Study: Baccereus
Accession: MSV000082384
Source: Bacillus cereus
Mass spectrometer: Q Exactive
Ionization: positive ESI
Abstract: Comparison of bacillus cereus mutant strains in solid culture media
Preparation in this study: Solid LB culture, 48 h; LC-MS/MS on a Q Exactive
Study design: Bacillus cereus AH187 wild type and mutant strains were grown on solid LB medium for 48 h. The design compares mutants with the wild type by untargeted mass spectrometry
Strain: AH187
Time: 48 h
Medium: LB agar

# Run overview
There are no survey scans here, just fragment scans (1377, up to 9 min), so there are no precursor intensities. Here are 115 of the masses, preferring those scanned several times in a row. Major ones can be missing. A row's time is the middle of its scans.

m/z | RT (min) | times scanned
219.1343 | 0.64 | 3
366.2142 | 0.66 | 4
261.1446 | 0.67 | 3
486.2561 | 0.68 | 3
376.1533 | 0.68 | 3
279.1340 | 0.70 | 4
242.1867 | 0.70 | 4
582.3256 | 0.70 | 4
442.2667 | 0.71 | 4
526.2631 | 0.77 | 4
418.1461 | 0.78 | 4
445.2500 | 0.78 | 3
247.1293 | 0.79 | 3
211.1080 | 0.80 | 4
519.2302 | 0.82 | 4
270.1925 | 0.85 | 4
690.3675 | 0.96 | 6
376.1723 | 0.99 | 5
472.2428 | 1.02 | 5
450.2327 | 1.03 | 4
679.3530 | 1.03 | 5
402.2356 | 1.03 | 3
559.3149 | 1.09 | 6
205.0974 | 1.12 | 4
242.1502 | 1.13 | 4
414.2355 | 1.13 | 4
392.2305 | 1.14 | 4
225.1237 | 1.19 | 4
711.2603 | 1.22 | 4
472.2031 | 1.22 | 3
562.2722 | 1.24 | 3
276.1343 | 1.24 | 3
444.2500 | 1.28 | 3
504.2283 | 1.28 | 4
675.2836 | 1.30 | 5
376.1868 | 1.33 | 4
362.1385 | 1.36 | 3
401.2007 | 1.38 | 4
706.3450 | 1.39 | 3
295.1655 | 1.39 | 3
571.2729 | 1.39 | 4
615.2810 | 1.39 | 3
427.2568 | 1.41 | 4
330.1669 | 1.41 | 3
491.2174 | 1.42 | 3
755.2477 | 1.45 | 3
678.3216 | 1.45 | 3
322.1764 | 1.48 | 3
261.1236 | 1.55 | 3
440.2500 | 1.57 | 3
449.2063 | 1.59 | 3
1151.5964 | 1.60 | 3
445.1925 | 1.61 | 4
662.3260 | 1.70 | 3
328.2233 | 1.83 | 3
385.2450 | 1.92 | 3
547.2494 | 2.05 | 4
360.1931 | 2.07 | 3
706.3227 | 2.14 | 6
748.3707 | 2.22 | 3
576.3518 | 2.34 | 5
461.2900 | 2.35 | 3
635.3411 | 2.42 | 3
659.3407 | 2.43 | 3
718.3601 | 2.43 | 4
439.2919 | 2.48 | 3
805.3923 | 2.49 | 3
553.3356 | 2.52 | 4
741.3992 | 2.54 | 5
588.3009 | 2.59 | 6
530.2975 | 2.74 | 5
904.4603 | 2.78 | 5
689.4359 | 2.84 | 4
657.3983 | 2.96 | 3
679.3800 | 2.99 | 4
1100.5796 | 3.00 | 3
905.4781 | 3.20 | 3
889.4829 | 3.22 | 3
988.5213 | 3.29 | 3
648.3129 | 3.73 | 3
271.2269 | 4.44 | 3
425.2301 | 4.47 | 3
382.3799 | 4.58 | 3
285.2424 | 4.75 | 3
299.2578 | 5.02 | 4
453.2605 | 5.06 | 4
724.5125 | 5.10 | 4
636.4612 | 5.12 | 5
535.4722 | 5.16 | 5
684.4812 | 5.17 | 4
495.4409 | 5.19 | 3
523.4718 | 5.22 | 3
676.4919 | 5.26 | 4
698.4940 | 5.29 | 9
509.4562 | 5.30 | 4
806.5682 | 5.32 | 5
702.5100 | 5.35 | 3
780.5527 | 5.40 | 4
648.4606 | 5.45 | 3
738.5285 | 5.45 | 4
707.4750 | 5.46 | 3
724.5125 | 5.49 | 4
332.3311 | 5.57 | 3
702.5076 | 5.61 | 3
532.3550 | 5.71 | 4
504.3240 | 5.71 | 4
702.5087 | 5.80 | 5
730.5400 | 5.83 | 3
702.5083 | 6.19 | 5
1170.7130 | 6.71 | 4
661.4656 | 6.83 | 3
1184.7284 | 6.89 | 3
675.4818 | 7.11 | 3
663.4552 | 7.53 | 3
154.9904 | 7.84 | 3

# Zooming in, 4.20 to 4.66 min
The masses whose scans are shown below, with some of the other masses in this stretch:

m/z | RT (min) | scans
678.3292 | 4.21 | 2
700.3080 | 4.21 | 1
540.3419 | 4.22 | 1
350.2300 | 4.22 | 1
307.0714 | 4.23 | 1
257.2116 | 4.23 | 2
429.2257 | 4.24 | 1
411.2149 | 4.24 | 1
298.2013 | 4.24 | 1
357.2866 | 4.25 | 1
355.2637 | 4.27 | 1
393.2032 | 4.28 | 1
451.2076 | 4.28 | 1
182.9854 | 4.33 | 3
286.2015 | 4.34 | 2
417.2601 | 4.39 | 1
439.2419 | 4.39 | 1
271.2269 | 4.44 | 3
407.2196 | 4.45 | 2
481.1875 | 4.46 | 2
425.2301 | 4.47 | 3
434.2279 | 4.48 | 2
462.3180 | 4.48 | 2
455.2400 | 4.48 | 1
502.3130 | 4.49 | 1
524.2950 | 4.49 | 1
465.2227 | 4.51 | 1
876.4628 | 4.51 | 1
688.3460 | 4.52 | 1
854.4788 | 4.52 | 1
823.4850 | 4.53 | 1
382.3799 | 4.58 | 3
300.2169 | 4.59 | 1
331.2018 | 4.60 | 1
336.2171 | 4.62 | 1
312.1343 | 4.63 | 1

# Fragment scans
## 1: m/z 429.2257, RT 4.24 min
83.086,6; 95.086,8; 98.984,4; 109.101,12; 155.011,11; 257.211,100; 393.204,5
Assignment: Tentatively the lipid LPG 12:0 (C18H37O9P, [M+H]+). Confidence 0.66.
Peak formulas, by exact mass: 83.086: C6H11+ | 95.086: C7H11+ | 98.984: H4O4P+ | 109.101: C8H13+ | 155.011: C3H8O5P+ | 257.211: C15H29O3+ loss of C3H9O6P | 393.204: C18H34O7P+ loss of 2 H2O

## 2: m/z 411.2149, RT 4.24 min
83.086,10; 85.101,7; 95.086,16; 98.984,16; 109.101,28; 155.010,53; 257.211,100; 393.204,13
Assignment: Appears at about the same time as scan 1, and the two masses fit one molecule, C18H37O9P, as [M+H]+ there and [M+H-H2O]+ here. Tentatively the lipid LPG 12:0 (C18H37O9P, [M+H-H2O]+). Confidence 0.62.
Peak formulas, by exact mass: 83.086: C6H11+ | 85.101: C6H13+ | 95.086: C7H11+ | 98.984: H4O4P+ | 109.101: C8H13+ | 155.010: C3H8O5P+ | 257.211: C15H29O3+ loss of C3H7O5P | 393.204: C18H34O7P+ loss of H2O

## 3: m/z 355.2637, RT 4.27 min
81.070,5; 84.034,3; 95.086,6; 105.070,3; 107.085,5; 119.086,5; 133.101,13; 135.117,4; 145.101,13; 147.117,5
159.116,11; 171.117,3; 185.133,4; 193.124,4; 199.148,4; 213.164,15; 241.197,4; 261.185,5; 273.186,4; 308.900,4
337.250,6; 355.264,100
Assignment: Composition C24H35O2+; not identified further. Confidence 1.00. Class: Steroids and steroid derivatives.
Peak formulas, by exact mass: 81.070: C6H9+ | 95.086: C7H11+ | 105.070: C8H9+ | 107.085: C8H11+ | 119.086: C9H11+ | 133.101: C10H13+ | 135.117: C10H15+ | 145.101: C11H13+ | 147.117: C11H15+ | 159.116: C12H15+ loss of C12H20O2 | 171.117: C13H15+ loss of C11H20O2 | 185.133: C14H17+ loss of C10H18O2 | 199.148: C15H19+ loss of C9H16O2 | 213.164: C16H21+ loss of C8H14O2 | 261.185: C17H25O2+ loss of C7H10 | 273.186: C18H25O2+ loss of C6H10 | 355.264: precursor

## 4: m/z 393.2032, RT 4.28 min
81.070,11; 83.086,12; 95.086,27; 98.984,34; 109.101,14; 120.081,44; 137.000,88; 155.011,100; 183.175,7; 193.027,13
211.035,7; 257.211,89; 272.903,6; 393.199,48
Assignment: Elutes with scan 1, and the two masses fit one molecule, C18H37O9P, as [M+H]+ there and [M+H-2H2O]+ here. Without that clue: Small ions: 120.081 C8H10N+, 109.101 C8H13+, 95.086 C7H11+, 83.086 C6H11+, 81.070 C6H9+. Possible markers: 120.081 (phenylalanine immonium).

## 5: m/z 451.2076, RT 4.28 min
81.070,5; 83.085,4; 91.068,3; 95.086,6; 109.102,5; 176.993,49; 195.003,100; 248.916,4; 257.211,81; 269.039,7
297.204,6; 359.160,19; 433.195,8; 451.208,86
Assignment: Comes out with scan 1, and the two masses fit one molecule, C18H37O9P, as [M+H]+ there and [M+Na]+ here. Tentatively the lipid LPG 12:0 (C18H37O9P, [M+Na]+). Confidence 0.55.
Peak formulas, by exact mass: 81.070: C6H9+ | 95.086: C7H11+ | 109.102: C8H13+ | 176.993: C3H7NaO5P+ | 195.003: C3H9NaO6P+ | 257.211: C15H29O3+ loss of C3H8NaO6P | 269.039: C6H15NaO8P+ loss of C12H22O | 297.204: C15H30NaO4+ loss of C3H7O5P | 359.160: C15H29NaO6P+ loss of C3H8O3 | 433.195: C18H35NaO8P+ loss of H2O | 451.208: precursor

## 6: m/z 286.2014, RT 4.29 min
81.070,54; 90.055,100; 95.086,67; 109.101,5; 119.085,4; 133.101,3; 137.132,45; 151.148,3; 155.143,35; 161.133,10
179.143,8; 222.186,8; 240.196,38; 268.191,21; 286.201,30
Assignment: Composition C15H28NO4+; not identified further. Confidence 1.00. Class: Carboxylic acids and derivatives.
Peak formulas, by exact mass: 81.070: C6H9+ | 90.055: C3H8NO2+ loss of C12H20O2 | 95.086: C7H11+ loss of C8H17NO4 | 109.101: C8H13+ loss of C7H15NO4 | 119.085: C9H11+ | 137.132: C10H17+ loss of C5H11NO4 | 155.143: C10H19O+ loss of C5H9NO3 | 161.133: C12H17+ | 179.143: C12H19O+ loss of C3H9NO3 | 222.186: C14H24NO+ loss of CH2O2 + H2O | 240.196: C14H26NO2+ loss of CH2O2 | 268.191: C15H26NO3+ loss of H2O | 286.201: precursor

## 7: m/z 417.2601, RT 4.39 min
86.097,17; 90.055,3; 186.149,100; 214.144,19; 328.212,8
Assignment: Likely formula C20H36N2O7 ([M+H]+, ion C20H37N2O7+). Confidence 0.71. Class: Peptidomimetics.
Peak formulas, by exact mass: 86.097: C5H12N+ | 186.149: C10H20NO2+ | 214.144: C11H20NO3+ | 328.212: C17H30NO5+ loss of C3H7NO2

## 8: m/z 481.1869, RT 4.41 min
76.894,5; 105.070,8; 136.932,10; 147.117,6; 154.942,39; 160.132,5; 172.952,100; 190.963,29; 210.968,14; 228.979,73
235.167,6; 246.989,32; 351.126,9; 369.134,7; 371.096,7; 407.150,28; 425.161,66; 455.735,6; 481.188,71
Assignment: Small ions: 147.117 C11H15+, 105.070 C8H9+.

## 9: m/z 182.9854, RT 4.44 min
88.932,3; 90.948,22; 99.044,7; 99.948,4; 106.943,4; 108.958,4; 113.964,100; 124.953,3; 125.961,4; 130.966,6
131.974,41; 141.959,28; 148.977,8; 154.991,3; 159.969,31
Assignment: Likely inorganic or metal-containing ion. Confidence 0.80.

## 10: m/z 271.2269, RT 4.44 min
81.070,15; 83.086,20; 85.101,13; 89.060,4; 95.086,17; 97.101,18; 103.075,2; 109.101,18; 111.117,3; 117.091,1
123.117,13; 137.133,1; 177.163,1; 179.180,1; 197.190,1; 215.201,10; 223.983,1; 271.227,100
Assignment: Composition C16H31O3+; not identified further. Confidence 0.99.
Peak formulas, by exact mass: 81.070: C6H9+ loss of C10H22O3 | 83.086: C6H11+ loss of C10H20O3 | 85.101: C6H13+ loss of C10H18O3 | 95.086: C7H11+ loss of C9H20O3 | 97.101: C7H13+ loss of C9H18O3 | 103.075: C5H11O2+ loss of C11H20O | 109.101: C8H13+ loss of C8H18O3 | 111.117: C8H15+ loss of C8H16O3 | 123.117: C9H15+ loss of C7H16O3 | 137.133: C10H17+ loss of C6H14O3 | 179.180: C13H23+ loss of C3H8O3 | 197.190: C13H25O+ loss of C3H6O2 | 215.201: C13H27O2+ loss of C3H4O | 271.227: precursor

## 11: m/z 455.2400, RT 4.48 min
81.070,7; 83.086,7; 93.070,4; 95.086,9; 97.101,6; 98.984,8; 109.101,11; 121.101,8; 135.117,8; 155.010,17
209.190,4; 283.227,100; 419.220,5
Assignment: [M+H]+ of LPG 14:1, C20H39O9P. Confidence 0.97.
Peak formulas, by exact mass: 81.070: C6H9+ | 83.086: C6H11+ | 93.070: C7H9+ | 95.086: C7H11+ | 97.101: C7H13+ | 98.984: H4O4P+ | 109.101: C8H13+ | 121.101: C9H13+ | 135.117: C10H15+ | 155.010: C3H8O5P+ | 209.190: C14H25O+ | 283.227: C17H31O3+ loss of C3H9O6P | 419.220: C20H36O7P+ loss of 2 H2O

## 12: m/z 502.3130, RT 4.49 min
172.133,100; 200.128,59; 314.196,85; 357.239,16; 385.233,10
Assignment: Composition C24H44N3O8+; not identified further. Confidence 0.98. Class: Peptidomimetics.
Peak formulas, by exact mass: 172.133: C9H18NO2+ | 200.128: C10H18NO3+ | 314.196: C16H28NO5+ loss of C8H16N2O3 | 357.239: C18H33N2O5+ loss of C6H11NO3 | 385.233: C19H33N2O6+ loss of C5H11NO2

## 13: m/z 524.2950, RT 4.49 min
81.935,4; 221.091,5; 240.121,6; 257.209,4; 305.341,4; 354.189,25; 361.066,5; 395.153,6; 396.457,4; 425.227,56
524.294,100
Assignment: Composition C24H43N3NaO8+; not identified further. Confidence 0.96. Class: Peptidomimetics. Another ion of the same compound would help confirm this.
Peak formulas, by exact mass: 221.091: C11H13N2O3+ | 240.121: C10H19NNaO4+ | 354.189: C16H29NNaO6+ loss of C8H14N2O2 | 524.294: precursor

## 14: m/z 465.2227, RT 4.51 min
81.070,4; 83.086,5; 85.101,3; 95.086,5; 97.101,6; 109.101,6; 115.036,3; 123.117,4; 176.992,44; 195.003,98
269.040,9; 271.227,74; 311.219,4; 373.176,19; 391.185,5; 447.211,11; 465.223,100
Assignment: Likely formula C19H39O9P ([M+Na]+, ion C19H39NaO9P+). Confidence 0.99. Class: Glycerophospholipids.
Peak formulas, by exact mass: 81.070: C6H9+ | 83.086: C6H11+ | 95.086: C7H11+ | 97.101: C7H13+ | 109.101: C8H13+ | 123.117: C9H15+ | 176.992: C3H7NaO5P+ | 195.003: C3H9NaO6P+ | 269.040: C6H15NaO8P+ loss of C13H24O | 271.227: C16H31O3+ loss of C3H8NaO6P | 373.176: C16H31NaO6P+ loss of C3H8O3 | 391.185: C16H33NaO7P+ loss of C3H6O2 | 447.211: C19H37NaO8P+ loss of H2O | 465.223: precursor

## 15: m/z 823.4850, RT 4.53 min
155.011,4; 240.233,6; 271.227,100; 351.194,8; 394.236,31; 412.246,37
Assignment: Composition C36H77N2O14P2+; not identified further. Confidence 0.97. Class: Glycerophospholipids.
Peak formulas, by exact mass: 155.011: C3H8O5P+ | 240.233: C15H30NO+ | 271.227: C16H31O3+ | 351.194: C16H32O6P+ | 394.236: C18H37NO6P+ | 412.246: C18H39NO7P+

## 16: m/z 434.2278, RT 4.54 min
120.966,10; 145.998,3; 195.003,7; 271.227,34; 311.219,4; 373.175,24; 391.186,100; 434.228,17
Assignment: Composition C18H38NNaO7P+; not identified further. Confidence 1.00. Class: Glycerophospholipids.
Peak formulas, by exact mass: 195.003: C3H9NaO6P+ | 271.227: C16H31O3+ loss of C2H7NNaO4P | 311.219: C16H32NaO4+ loss of C2H6NO3P | 373.175: C16H31NaO6P+ loss of C2H7NO | 391.186: C16H33NaO7P+ loss of C2H5N | 434.228: precursor

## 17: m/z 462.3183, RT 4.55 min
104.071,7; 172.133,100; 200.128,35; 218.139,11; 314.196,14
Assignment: Likely formula C22H40N2O7 ([M+NH4]+, ion C22H44N3O7+). Confidence 0.93.
Peak formulas, by exact mass: 104.071: C4H10NO2+ | 172.133: C9H18NO2+ | 200.128: C10H18NO3+ | 218.139: C10H20NO4+ | 314.196: C16H28NO5+ loss of C6H16N2O2

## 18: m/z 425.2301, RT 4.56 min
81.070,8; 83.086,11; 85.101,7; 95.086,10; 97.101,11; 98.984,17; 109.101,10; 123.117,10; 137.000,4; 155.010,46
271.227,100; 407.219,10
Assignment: Tentative composition C19H38O8P+. Confidence 0.87. Class: Glycerophospholipids.
Peak formulas, by exact mass: 81.070: C6H9+ | 83.086: C6H11+ | 85.101: C6H13+ | 95.086: C7H11+ | 97.101: C7H13+ | 98.984: H4O4P+ | 109.101: C8H13+ | 123.117: C9H15+ | 137.000: C3H6O4P+ | 155.010: C3H8O5P+ | 271.227: C16H31O3+ loss of C3H7O5P | 407.219: C19H36O7P+ loss of H2O

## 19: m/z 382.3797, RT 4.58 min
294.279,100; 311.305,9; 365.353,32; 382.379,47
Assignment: Likely formula C23H47N3O ([M+H]+, ion C23H48N3O+). Confidence 0.99.
Peak formulas, by exact mass: 294.279: C19H36NO+ loss of C4H12N2 | 311.305: C19H39N2O+ loss of C4H9N | 365.353: C23H45N2O+ loss of NH3 | 382.379: precursor

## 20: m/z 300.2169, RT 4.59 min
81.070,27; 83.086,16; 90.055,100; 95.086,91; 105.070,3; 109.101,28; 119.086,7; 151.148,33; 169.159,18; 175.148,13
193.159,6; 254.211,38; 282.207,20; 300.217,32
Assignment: Tentatively the lipid FA 13:1;O amide of alanine (C16H29NO4, [M+H]+). Confidence 0.62.
Peak formulas, by exact mass: 81.070: C6H9+ | 83.086: C6H11+ | 90.055: C3H8NO2+ | 95.086: C7H11+ | 109.101: C8H13+ loss of C8H17NO4 | 119.086: C9H11+ | 151.148: C11H19+ loss of C5H11NO4 | 169.159: C11H21O+ loss of C5H9NO3 | 175.148: C13H19+ | 193.159: C13H21O+ loss of C3H9NO3 | 254.211: C15H28NO2+ loss of CH2O2 | 282.207: C16H28NO3+ loss of H2O | 300.217: precursor

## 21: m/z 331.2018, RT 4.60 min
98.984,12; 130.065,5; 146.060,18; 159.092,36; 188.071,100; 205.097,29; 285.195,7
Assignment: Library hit: Trp-C8:0; C19H26N2O3; [M+H]+; CCCCCCCC(=O)NC(Cc1c[nH]c2ccccc12)C(=O)O.
Peak formulas, by exact mass: 130.065: C9H8N+ indolylmethyl (quinolinium) | 146.060: C9H8NO+ loss of C10H19NO2 | 159.092: C10H11N2+ tryptophan immonium | 188.071: C11H10NO2+ from *C(Cc1c[nH]c2ccccc12)C(=O)O | 205.097: C11H13N2O2+ from *NC(Cc1c[nH]c2ccccc12)C(=O)O | 285.195: C18H25N2O+ loss of CH2O2

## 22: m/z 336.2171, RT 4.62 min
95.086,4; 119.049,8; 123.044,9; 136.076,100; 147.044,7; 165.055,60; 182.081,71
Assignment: Level 2: C10:0 N-Acyl Tyrosine | C19H29NO4 | [M+H]+ | CCCCCCCCCC(=O)NC(Cc1ccc(O)cc1)C(=O)O A positional isomer or stereoisomer could give the same spectrum. Class: Carboxylic acids and derivatives.
Peak formulas, by exact mass: 95.086: C7H11+ | 119.049: C8H7O+ | 123.044: C7H7O2+ | 136.076: C8H10NO+ tyrosine immonium | 147.044: C9H7O2+ loss of C10H23NO2 | 165.055: C9H9O3+ from *C(Cc1ccc(O)cc1)C(=O)O | 182.081: C9H12NO3+ from *NC(Cc1ccc(O)cc1)C(=O)O

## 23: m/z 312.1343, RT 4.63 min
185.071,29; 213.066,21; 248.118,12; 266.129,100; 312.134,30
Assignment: Likely formula C17H17N3O3 ([M+H]+, ion C17H18N3O3+). Confidence 1.00.
Peak formulas, by exact mass: 185.071: C11H9N2O+ loss of C6H9NO2 | 213.066: C12H9N2O2+ loss of C5H9NO | 248.118: C16H14N3+ loss of CH2O2 + H2O | 266.129: C16H16N3O+ loss of CH2O2 | 312.134: precursor
Chance of each structure for C17H17N3O3 [M+H]+: CC(C)C(NC(=O)c1cc2c(cn1)[nH]c1ccccc12)C(=O)O (31%) | CC(C)C(NC(=O)c1nccc2c1[nH]c1ccccc12)C(=O)O (in silico) (9%) | other (60%)

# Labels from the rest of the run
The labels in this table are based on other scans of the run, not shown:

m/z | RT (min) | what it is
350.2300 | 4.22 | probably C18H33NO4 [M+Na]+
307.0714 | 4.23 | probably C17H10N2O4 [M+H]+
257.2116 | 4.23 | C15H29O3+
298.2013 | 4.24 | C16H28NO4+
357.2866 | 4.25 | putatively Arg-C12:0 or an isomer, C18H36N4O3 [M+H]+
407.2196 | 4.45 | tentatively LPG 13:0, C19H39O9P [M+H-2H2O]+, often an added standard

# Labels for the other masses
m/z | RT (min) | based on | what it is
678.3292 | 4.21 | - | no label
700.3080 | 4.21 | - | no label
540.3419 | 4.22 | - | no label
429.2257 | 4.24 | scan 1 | tentatively LPG 12:0, C18H37O9P [M+H]+
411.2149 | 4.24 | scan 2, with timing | probably [M+H-H2O]+ of the molecule that gives 429.2257 (tentatively LPG 12:0)
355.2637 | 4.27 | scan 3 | C24H35O2+
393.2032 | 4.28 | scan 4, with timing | probably [M+H-2H2O]+ of the molecule that gives 429.2257 (tentatively LPG 12:0)
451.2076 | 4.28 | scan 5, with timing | probably [M+Na]+ of the molecule that gives 429.2257 (tentatively LPG 12:0)
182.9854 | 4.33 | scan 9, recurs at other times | probably an inorganic or metal-containing ion (perhaps background, or a peak's tail)
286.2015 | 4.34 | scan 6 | C15H28NO4+
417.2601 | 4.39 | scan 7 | probably C20H36N2O7 [M+H]+
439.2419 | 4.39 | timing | probably [M+Na]+ of the molecule that gives 417.2601 (C20H36N2O7)
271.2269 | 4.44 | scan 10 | C16H31O3+
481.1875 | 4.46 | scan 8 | no label
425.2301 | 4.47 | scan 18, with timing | probably [M+H-H2O]+ of the molecule that gives 407.2196 (tentatively LPG 13:0), often an added standard
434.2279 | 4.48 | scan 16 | C18H38NNaO7P+
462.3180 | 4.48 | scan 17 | probably C22H40N2O7 [M+NH4]+
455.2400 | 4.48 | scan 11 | LPG 14:1, C20H39O9P [M+H]+
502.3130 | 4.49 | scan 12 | C24H44N3O8+
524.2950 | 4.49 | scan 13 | probably C24H43N3NaO8+
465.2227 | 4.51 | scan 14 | probably C19H39O9P [M+Na]+
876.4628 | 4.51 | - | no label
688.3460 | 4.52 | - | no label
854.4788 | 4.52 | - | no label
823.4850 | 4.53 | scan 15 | C36H77N2O14P2+
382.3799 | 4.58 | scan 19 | probably C23H47N3O [M+H]+
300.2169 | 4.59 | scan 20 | tentatively FA 13:1;O amide of alanine, C16H29NO4 [M+H]+
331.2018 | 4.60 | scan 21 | putatively Trp-C8:0, C19H26N2O3 [M+H]+
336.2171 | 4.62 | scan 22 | putatively C10:0 N-Acyl Tyrosine, C19H29NO4 [M+H]+
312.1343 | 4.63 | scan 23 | probably C17H17N3O3 [M+H]+

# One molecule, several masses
- At 4.24 min, 4 masses probably come from one molecule, tentatively LPG 12:0 (C18H37O9P): 429.2257 [M+H]+, 451.2076 [M+Na]+, 411.2149 [M+H-H2O]+ and 393.2032 [M+H-2H2O]+.
- At 4.39 min, 2 masses probably come from one molecule, C20H36N2O7: 417.2601 [M+H]+ and 439.2419 [M+Na]+.
- At 4.45 min, 2 masses probably come from one molecule, tentatively LPG 13:0 (C19H39O9P), often an added standard: 407.2196 [M+H-2H2O]+ and 425.2301 [M+H-H2O]+.